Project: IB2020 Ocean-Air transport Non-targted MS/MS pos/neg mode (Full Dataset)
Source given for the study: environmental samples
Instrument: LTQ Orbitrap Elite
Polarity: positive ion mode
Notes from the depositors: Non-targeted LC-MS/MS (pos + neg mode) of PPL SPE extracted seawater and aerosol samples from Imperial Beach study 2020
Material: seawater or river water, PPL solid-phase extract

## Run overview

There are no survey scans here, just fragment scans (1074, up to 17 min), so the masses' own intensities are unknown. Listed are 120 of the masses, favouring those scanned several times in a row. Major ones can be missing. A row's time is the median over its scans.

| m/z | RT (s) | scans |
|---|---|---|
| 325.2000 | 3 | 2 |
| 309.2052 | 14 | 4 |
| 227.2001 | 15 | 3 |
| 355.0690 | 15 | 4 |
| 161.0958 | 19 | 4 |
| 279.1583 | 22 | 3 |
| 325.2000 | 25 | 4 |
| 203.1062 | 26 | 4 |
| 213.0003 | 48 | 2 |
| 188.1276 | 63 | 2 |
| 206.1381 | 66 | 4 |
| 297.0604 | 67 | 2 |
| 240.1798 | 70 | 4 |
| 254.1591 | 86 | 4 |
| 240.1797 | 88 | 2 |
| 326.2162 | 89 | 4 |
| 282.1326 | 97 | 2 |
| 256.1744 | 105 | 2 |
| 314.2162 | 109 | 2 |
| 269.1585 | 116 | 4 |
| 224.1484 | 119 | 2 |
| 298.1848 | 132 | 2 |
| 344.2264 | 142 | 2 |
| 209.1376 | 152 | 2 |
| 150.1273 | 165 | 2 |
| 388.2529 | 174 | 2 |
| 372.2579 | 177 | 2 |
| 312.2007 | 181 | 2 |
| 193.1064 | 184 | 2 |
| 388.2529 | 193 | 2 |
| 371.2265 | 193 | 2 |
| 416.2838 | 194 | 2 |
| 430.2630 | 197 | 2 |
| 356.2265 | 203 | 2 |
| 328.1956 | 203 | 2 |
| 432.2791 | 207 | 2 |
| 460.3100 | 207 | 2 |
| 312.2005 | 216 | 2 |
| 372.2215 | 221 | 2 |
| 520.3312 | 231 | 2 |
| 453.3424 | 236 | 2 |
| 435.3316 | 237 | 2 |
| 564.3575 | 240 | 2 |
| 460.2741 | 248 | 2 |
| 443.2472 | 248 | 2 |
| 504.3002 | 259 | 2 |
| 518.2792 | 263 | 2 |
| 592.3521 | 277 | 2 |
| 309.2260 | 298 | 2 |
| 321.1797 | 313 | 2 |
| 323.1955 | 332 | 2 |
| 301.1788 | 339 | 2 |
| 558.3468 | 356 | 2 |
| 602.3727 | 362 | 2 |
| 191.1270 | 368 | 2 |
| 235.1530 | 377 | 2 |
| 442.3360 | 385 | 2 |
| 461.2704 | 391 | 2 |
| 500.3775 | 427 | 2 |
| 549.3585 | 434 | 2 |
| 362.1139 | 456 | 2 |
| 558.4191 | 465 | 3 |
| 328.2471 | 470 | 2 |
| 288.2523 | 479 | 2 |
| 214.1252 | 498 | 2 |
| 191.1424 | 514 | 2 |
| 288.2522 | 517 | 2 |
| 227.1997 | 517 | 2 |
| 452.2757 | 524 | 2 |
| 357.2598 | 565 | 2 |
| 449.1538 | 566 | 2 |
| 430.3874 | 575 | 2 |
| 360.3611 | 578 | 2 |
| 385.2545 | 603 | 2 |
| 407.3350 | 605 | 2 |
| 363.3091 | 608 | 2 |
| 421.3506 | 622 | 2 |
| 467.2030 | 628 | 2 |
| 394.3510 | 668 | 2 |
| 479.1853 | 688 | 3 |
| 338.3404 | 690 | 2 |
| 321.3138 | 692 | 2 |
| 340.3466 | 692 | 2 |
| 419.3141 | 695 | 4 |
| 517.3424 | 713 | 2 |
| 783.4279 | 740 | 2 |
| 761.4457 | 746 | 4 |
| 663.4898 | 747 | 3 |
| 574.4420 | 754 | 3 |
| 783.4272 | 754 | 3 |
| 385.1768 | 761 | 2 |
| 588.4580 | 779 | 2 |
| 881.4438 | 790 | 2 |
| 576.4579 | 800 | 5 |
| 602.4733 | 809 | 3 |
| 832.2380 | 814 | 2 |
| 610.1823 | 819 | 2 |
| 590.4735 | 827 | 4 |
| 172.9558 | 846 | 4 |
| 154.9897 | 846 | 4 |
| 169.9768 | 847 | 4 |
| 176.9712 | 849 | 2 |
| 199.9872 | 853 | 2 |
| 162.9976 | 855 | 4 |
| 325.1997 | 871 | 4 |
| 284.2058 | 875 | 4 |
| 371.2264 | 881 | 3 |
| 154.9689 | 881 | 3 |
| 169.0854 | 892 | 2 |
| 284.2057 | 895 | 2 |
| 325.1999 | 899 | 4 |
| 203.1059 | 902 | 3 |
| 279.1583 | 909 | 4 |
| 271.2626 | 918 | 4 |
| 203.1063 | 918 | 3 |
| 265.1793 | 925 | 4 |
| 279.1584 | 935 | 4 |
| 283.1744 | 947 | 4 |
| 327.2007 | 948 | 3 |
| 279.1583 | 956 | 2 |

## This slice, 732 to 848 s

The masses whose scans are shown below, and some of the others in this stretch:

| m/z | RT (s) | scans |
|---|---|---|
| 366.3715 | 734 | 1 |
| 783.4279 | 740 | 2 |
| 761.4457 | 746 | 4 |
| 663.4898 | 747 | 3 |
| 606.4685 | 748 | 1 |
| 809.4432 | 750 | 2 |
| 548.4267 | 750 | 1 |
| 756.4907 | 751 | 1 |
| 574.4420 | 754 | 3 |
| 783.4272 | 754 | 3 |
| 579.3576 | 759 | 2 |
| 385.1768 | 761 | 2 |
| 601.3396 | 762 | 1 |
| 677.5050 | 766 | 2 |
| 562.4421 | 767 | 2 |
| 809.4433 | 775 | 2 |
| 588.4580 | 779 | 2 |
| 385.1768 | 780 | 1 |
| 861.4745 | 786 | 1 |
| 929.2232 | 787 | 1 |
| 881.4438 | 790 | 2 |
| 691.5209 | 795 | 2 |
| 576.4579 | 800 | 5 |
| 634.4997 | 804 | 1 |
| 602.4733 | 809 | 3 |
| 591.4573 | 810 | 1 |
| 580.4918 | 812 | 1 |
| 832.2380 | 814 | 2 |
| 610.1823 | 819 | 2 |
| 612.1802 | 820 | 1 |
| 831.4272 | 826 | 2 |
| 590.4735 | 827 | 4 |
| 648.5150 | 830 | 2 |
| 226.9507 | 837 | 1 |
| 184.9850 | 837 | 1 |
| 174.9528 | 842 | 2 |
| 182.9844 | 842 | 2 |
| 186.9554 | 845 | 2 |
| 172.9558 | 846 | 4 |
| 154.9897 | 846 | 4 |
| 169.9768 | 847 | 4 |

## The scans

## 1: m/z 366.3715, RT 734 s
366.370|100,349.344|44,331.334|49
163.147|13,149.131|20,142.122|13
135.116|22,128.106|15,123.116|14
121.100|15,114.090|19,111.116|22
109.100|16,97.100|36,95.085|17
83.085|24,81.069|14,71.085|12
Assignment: Ion C24H48NO+, likely [M+H]+ of C24H47NO; structure open. Confidence 0.97. Likely class: Fatty Acyls.
Peak formulas, by exact mass:
366.370 precursor
349.344 C24H45O+ loss of NH3
331.334 C24H43+ loss of H2O + NH3
163.147 C12H19+
149.131 C11H17+
142.122 C8H16NO+
135.116 C10H15+
128.106 C7H14NO+
123.116 C9H15+
121.100 C9H13+
114.090 C6H12NO+
111.116 C8H15+
109.100 C8H13+
97.100 C7H13+
95.085 C7H11+
83.085 C6H11+
81.069 C6H9+
71.085 C5H11+

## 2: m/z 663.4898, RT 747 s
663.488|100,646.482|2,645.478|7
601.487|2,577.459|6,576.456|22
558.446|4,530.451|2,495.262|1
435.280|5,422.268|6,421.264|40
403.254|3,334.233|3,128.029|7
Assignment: Tentatively Topostin D (D640), CCCCCCCCCCCCCC(CC(=O)NCC(=O)NC(CO)C(=O)O)OC(=O)CCCCCCCCCCCC(C)C or a related isomer (C36H68N2O7, [M+Na]+). Confidence 0.53. Likely class: Carboxylic acids and derivatives.
Peak formulas, by exact mass:
663.488 precursor
645.478 C36H66N2NaO6+ loss of H2O
601.487 C35H66N2NaO4+ loss of CH2O3
576.456 C33H63NNaO5+ loss of C3H5NO2
558.446 C33H61NNaO4+ loss of C3H7NO3
530.451 C32H61NNaO3+ loss of C4H7NO4
435.280 C22H40N2NaO5+
421.264 C21H38N2NaO5+
403.254 C21H36N2NaO4+
334.233 C18H33NNaO3+

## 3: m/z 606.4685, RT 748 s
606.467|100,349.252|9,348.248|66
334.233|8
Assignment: Best ion formula, uncertain: C34H65NNaO6+. Confidence 0.66.
Peak formulas, by exact mass:
606.467 precursor
348.248 C19H35NNaO3+
334.233 C18H33NNaO3+

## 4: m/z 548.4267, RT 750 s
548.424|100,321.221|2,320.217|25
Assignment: Ion C31H59NNaO5+, likely [M+Na]+ of C31H59NO5; structure open. Confidence 0.99.
Candidates for C31H59NO5 [M+Na]+, with the chance of each:
2-(8-tetradecanoyloxypentadecanoylamino)acetic acid, CCCCCCCCCCCCCC(=O)OC(CCCCCCC)CCCCCCC(=O)NCC(=O)O, p=0.18
5-dodecoxy-5-oxo-2-(tetradecanoylamino)pentanoic acid, CCCCCCCCCCCCCC(=O)NC(CCC(=O)OCCCCCCCCCCCC)C(=O)O, p=0.05
CC(C)CCCCCCCCCCC(=O)OC(CCCCCCCCCC(C)C)CC(=O)NCC(=O)O (in silico), p=0.05
CCCCCCCCCCCCCC(=O)OC(CCCCCCCCCCCC)CC(=O)NCC(=O)O (in silico), p=0.04
other, p=0.68
Peak formulas, by exact mass:
548.424 precursor
320.217 C17H31NNaO3+

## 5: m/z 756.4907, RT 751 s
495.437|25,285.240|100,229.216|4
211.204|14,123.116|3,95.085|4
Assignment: SQDG 14:0_14:0, C37H70O12S, [M+NH4]+; sulfoquinovosyldiacylglycerol by its class-specific fragments. Branching and the place of the chain on the backbone are not determined.
Peak formulas, by exact mass:
495.437 C31H59O4+
285.240 C17H33O3+
211.204 C14H27O+

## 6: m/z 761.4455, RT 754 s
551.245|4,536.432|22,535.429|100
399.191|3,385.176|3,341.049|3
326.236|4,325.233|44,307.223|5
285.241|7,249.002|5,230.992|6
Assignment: Comes out with scan 5, and together they fit one molecule, C37H70O12S, as [M+NH4]+ there and [M+Na]+ here. A weak lead: SQDG 28:0, C37H70O12S, [M+Na]+. Confidence 0.69.
Peak formulas, by exact mass:
535.429 C31H60NaO5+
325.233 C17H34NaO4+
307.223 C17H32NaO3+
285.241 C17H33O3+

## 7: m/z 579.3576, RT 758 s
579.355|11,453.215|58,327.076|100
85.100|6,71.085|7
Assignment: Ion C36H52O4P+, likely [M+H]+ of C36H51O4P; structure open. Confidence 0.97. Likely class: Organic phosphoric acids and derivatives.
Candidates for C36H51O4P [M+H]+, with the chance of each:
bis(4-nonylphenyl) phenyl phosphate, CCCCCCCCCc1ccc(OP(=O)(Oc2ccccc2)Oc2ccc(CCCCCCCCC)cc2)cc1, p=0.05
bis(2-nonylphenyl) phenyl phosphate, CCCCCCCCCc1ccccc1OP(=O)(Oc1ccccc1)Oc1ccccc1CCCCCCCCC, p=0.05
other, p=0.90
Peak formulas, by exact mass:
579.355 precursor
453.215 C27H34O4P+ loss of C9H18
327.076 C18H16O4P+
85.100 C6H13+
71.085 C5H11+

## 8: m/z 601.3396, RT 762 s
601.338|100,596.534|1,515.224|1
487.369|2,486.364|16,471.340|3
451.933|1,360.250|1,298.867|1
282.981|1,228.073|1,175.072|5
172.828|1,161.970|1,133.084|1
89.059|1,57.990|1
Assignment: Comes out with scan 7, and together they fit one molecule, C36H51O4P, as [M+H]+ there and [M+Na]+ here. The ion is then C36H51NaO4P+.

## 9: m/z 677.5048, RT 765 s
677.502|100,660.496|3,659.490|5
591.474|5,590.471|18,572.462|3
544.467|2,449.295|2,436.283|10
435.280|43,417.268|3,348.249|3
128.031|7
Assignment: Ion C37H70N2NaO7+, likely [M+Na]+ of C37H70N2O7; structure open. Confidence 0.99. Likely class: Carboxylic acids and derivatives.
Candidates for C37H70N2O7 [M+Na]+, with the chance of each:
CC(C)CCCCCCCCCCCC(=O)OC(CCCCCCCCCCCC(C)C)CC(=O)NCC(=O)NC(CO)C(=O)O, p=0.48
NAGlySer 15:0/17:0, CCCCCCCCCCCCCCC(=O)OC(CCCCCCCC)CCCCCCCC(=O)NCC(=O)NC(CO)C(=O)O, p=0.07
CCCC(C)CCCCCCCCCC(CC(=O)NCC(=O)NC(CO)C(=O)O)OC(=O)CCCCCCCCCCCC(C)C, p=0.05
other, p=0.40
Peak formulas, by exact mass:
677.502 precursor
590.471 C34H65NNaO5+ loss of C3H5NO2
449.295 C23H42N2NaO5+
435.280 C22H40N2NaO5+
417.268 C22H38N2NaO4+
348.249 C19H35NNaO3+
128.031 C3H7NNaO3+

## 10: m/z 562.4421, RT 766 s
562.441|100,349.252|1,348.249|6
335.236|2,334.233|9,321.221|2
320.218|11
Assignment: Ion C32H61NNaO5+, likely [M+Na]+ of C32H61NO5; structure open. Confidence 0.95. Likely class: Carboxylic acids and derivatives.
Candidates for C32H61NO5 [M+Na]+, with the chance of each:
2-(8-tetradecanoyloxyhexadecanoylamino)acetic acid, CCCCCCCCCCCCCC(=O)OC(CCCCCCCC)CCCCCCC(=O)NCC(=O)O, p=0.14
CC(C)CCCCCCCCCCC(=O)OC(CCCCCCCCCCC(C)C)CC(=O)NCC(=O)O, p=0.07
CCCCCCCCCCCCCC(=O)OC(CCCCCCCCCCCCC)CC(=O)NCC(=O)O (in silico), p=0.06
other, p=0.73
Peak formulas, by exact mass:
562.441 precursor
348.249 C19H35NNaO3+
334.233 C18H33NNaO3+
320.218 C17H31NNaO3+

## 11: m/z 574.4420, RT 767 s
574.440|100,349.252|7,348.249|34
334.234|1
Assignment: Tentatively CCCCC=CCCCCCCCC(=O)OC(CCCCCCCC)CCCCCCCC(=O)NCC(=O)O or a related isomer (C33H61NO5, [M+Na]+). Confidence 0.52. Likely class: Carboxylic acids and derivatives.
Candidates for C33H61NO5 [M+Na]+, with the chance of each:
CCCCC=CCCCCCCCC(=O)OC(CCCCCCCC)CCCCCCCC(=O)NCC(=O)O, p=0.20
CC(C)CCCCCCC=CCCC(=O)OC(CCCCCCCCCCCC(C)C)CC(=O)NCC(=O)O (in silico), p=0.08
other, p=0.72
Peak formulas, by exact mass:
574.440 precursor
348.249 C19H35NNaO3+

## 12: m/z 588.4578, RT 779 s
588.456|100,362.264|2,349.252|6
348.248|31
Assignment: Ion C34H63NNaO5+, likely [M+Na]+ of C34H63NO5; structure open. Confidence 0.98. Likely class: Carboxylic acids and derivatives.
Peak formulas, by exact mass:
588.456 precursor
362.264 C20H37NNaO3+
348.248 C19H35NNaO3+

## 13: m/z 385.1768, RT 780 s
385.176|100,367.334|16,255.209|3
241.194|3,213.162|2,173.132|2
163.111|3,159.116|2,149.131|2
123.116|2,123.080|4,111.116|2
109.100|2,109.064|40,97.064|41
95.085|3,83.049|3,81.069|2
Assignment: Small ions: 163.111 C11H15O+, 159.116 C12H15+, 149.131 C11H17+, 123.116 C9H15+, 123.080 C8H11O+, 111.116 C8H15+, 109.100 C8H13+, 109.064 C7H9O+, 97.064 C6H9O+, 95.085 C7H11+, 83.049 C5H7O+, 81.069 C6H9+. Formula: undetermined. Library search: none.

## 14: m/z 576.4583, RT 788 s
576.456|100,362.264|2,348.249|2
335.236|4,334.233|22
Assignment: Ion C33H63NNaO5+, likely [M+Na]+ of C33H63NO5; structure open. Confidence 1.00. Likely class: Carboxylic acids and derivatives.
Candidates for C33H63NO5 [M+Na]+, with the chance of each:
Topostin B-553, CCCCCCCCCCCCCC(CC(=O)NCC(=O)O)OC(=O)CCCCCCCCCCCC(C)C, p=0.29
NAGly 15:0/16:0, CCCCCCCCCCCCCCC(=O)OC(CCCCCCCC)CCCCCCC(=O)NCC(=O)O, p=0.26
CC(C)CCCCCCCCCCCC(=O)OC(CCCCCCCCCCC(C)C)CC(=O)NCC(=O)O, p=0.08
CC(C)CCCCCCCCCCCC(CC(=O)NCC(=O)O)OC(=O)CCCCCCCCCCC(C)C, p=0.05
other, p=0.32
Peak formulas, by exact mass:
576.456 precursor
362.264 C20H37NNaO3+
348.249 C19H35NNaO3+
334.233 C18H33NNaO3+

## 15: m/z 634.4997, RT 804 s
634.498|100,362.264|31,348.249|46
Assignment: Ranked ion formulas (unconfirmed): C38H68NO6+, score 0.08. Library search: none.

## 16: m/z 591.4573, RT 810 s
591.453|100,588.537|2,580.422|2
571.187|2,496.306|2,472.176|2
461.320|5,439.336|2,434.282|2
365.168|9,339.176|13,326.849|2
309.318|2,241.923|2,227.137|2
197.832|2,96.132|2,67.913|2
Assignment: Best ion formula, uncertain: C34H64NaO6+.

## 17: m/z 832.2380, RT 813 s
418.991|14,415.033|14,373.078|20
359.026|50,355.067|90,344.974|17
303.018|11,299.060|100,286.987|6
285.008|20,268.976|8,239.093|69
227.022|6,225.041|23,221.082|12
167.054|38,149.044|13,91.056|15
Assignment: Likely siloxane background ion. Confidence 0.95.

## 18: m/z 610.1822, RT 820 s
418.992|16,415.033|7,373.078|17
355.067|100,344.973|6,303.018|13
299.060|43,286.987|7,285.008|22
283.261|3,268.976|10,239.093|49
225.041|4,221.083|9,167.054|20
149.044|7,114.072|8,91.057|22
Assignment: Likely siloxane background ion. Confidence 0.95.

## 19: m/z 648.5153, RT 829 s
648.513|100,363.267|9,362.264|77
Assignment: Best ion formula, uncertain: C37H71NNaO6+. Confidence 0.52.
Peak formulas, by exact mass:
648.513 precursor
362.264 C20H37NNaO3+

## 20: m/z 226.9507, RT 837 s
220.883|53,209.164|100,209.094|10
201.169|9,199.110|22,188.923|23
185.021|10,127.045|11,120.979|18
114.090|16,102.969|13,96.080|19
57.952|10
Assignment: Likely salt cluster ion. A better scan would help confirm this. Confidence 0.95.

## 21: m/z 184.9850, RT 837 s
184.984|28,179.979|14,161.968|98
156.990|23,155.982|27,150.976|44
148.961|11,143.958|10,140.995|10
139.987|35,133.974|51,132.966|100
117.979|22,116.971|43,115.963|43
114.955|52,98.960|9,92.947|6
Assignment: Likely inorganic or metal-containing ion. Confidence 0.80.

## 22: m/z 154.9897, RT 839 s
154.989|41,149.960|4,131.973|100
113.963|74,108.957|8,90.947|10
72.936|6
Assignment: Likely inorganic or metal-containing ion. Confidence 0.80.

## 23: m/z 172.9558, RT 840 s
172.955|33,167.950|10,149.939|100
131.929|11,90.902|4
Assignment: Likely inorganic or metal-containing ion. Confidence 0.80.

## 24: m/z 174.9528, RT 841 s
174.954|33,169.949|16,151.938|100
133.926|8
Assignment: Likely inorganic or metal-containing ion. Confidence 0.80.

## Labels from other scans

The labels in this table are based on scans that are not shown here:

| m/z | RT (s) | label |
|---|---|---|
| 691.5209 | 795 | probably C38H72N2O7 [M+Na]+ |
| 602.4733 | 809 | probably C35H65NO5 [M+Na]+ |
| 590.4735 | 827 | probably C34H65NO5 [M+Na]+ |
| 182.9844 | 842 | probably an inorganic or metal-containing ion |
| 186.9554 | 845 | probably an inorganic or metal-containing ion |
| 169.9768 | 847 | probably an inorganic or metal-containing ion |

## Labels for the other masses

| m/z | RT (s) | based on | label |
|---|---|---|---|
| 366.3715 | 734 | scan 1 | probably C24H47NO [M+H]+ |
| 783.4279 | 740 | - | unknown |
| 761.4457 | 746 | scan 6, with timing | probably [M+Na]+ of the molecule that gives 756.4907 (SQDG 14:0_14:0) |
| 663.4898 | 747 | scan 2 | tentatively Topostin D (D640) or an isomer, C36H68N2O7 [M+Na]+ |
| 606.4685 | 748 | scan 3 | tentatively C34H65NNaO6+ |
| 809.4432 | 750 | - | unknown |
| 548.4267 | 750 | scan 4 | probably C31H59NO5 [M+Na]+ |
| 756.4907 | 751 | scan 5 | SQDG 14:0_14:0, C37H70O12S [M+NH4]+ |
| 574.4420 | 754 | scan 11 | tentatively CCCCC=CCCCCCCCC(=O)OC(CCCCCCCC)CCCCCCCC(=O)NCC(=O)O or an isomer, C33H61NO5 [M+Na]+ |
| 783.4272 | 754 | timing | probably [M+2Na-H]+ of the molecule that gives 756.4907 (SQDG 14:0_14:0) |
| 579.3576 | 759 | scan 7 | probably C36H51O4P [M+H]+ |
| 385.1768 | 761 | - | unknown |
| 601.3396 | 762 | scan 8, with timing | probably [M+Na]+ of the molecule that gives 579.3576 (C36H51O4P) |
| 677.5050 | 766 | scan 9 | probably C37H70N2O7 [M+Na]+ |
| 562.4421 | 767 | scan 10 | probably C32H61NO5 [M+Na]+ |
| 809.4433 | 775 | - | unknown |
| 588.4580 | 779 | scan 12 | probably C34H63NO5 [M+Na]+ |
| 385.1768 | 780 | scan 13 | unknown |
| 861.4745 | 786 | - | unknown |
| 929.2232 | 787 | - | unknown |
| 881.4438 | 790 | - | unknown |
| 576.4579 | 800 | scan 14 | probably C33H63NO5 [M+Na]+ |
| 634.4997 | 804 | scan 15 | unknown |
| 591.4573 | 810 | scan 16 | tentatively C34H64NaO6+ |
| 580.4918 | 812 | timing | probably [M+H]+ of the molecule that gives 602.4733 (C35H65NO5) |
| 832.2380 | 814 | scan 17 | probably a siloxane background ion |
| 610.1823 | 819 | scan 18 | probably a siloxane background ion |
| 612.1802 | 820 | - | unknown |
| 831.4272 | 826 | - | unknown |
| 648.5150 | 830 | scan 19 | tentatively C37H71NNaO6+ |
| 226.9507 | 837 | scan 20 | probably a salt cluster ion |
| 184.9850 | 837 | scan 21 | probably an inorganic or metal-containing ion |
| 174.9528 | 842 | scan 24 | probably an inorganic or metal-containing ion |
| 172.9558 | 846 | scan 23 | probably an inorganic or metal-containing ion |
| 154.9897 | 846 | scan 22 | probably an inorganic or metal-containing ion |

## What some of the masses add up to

- At 751 s, 3 masses probably come from one molecule, SQDG 14:0_14:0 (C37H70O12S): 756.4907 [M+NH4]+, 761.4457 [M+Na]+ and 783.4272 [M+2Na-H]+.
- At 759 s, 2 masses probably come from one molecule, C36H51O4P: 579.3576 [M+H]+ and 601.3396 [M+Na]+.
- At 809 s, 2 masses probably come from one molecule, C35H65NO5: 602.4733 [M+Na]+ and 580.4918 [M+H]+.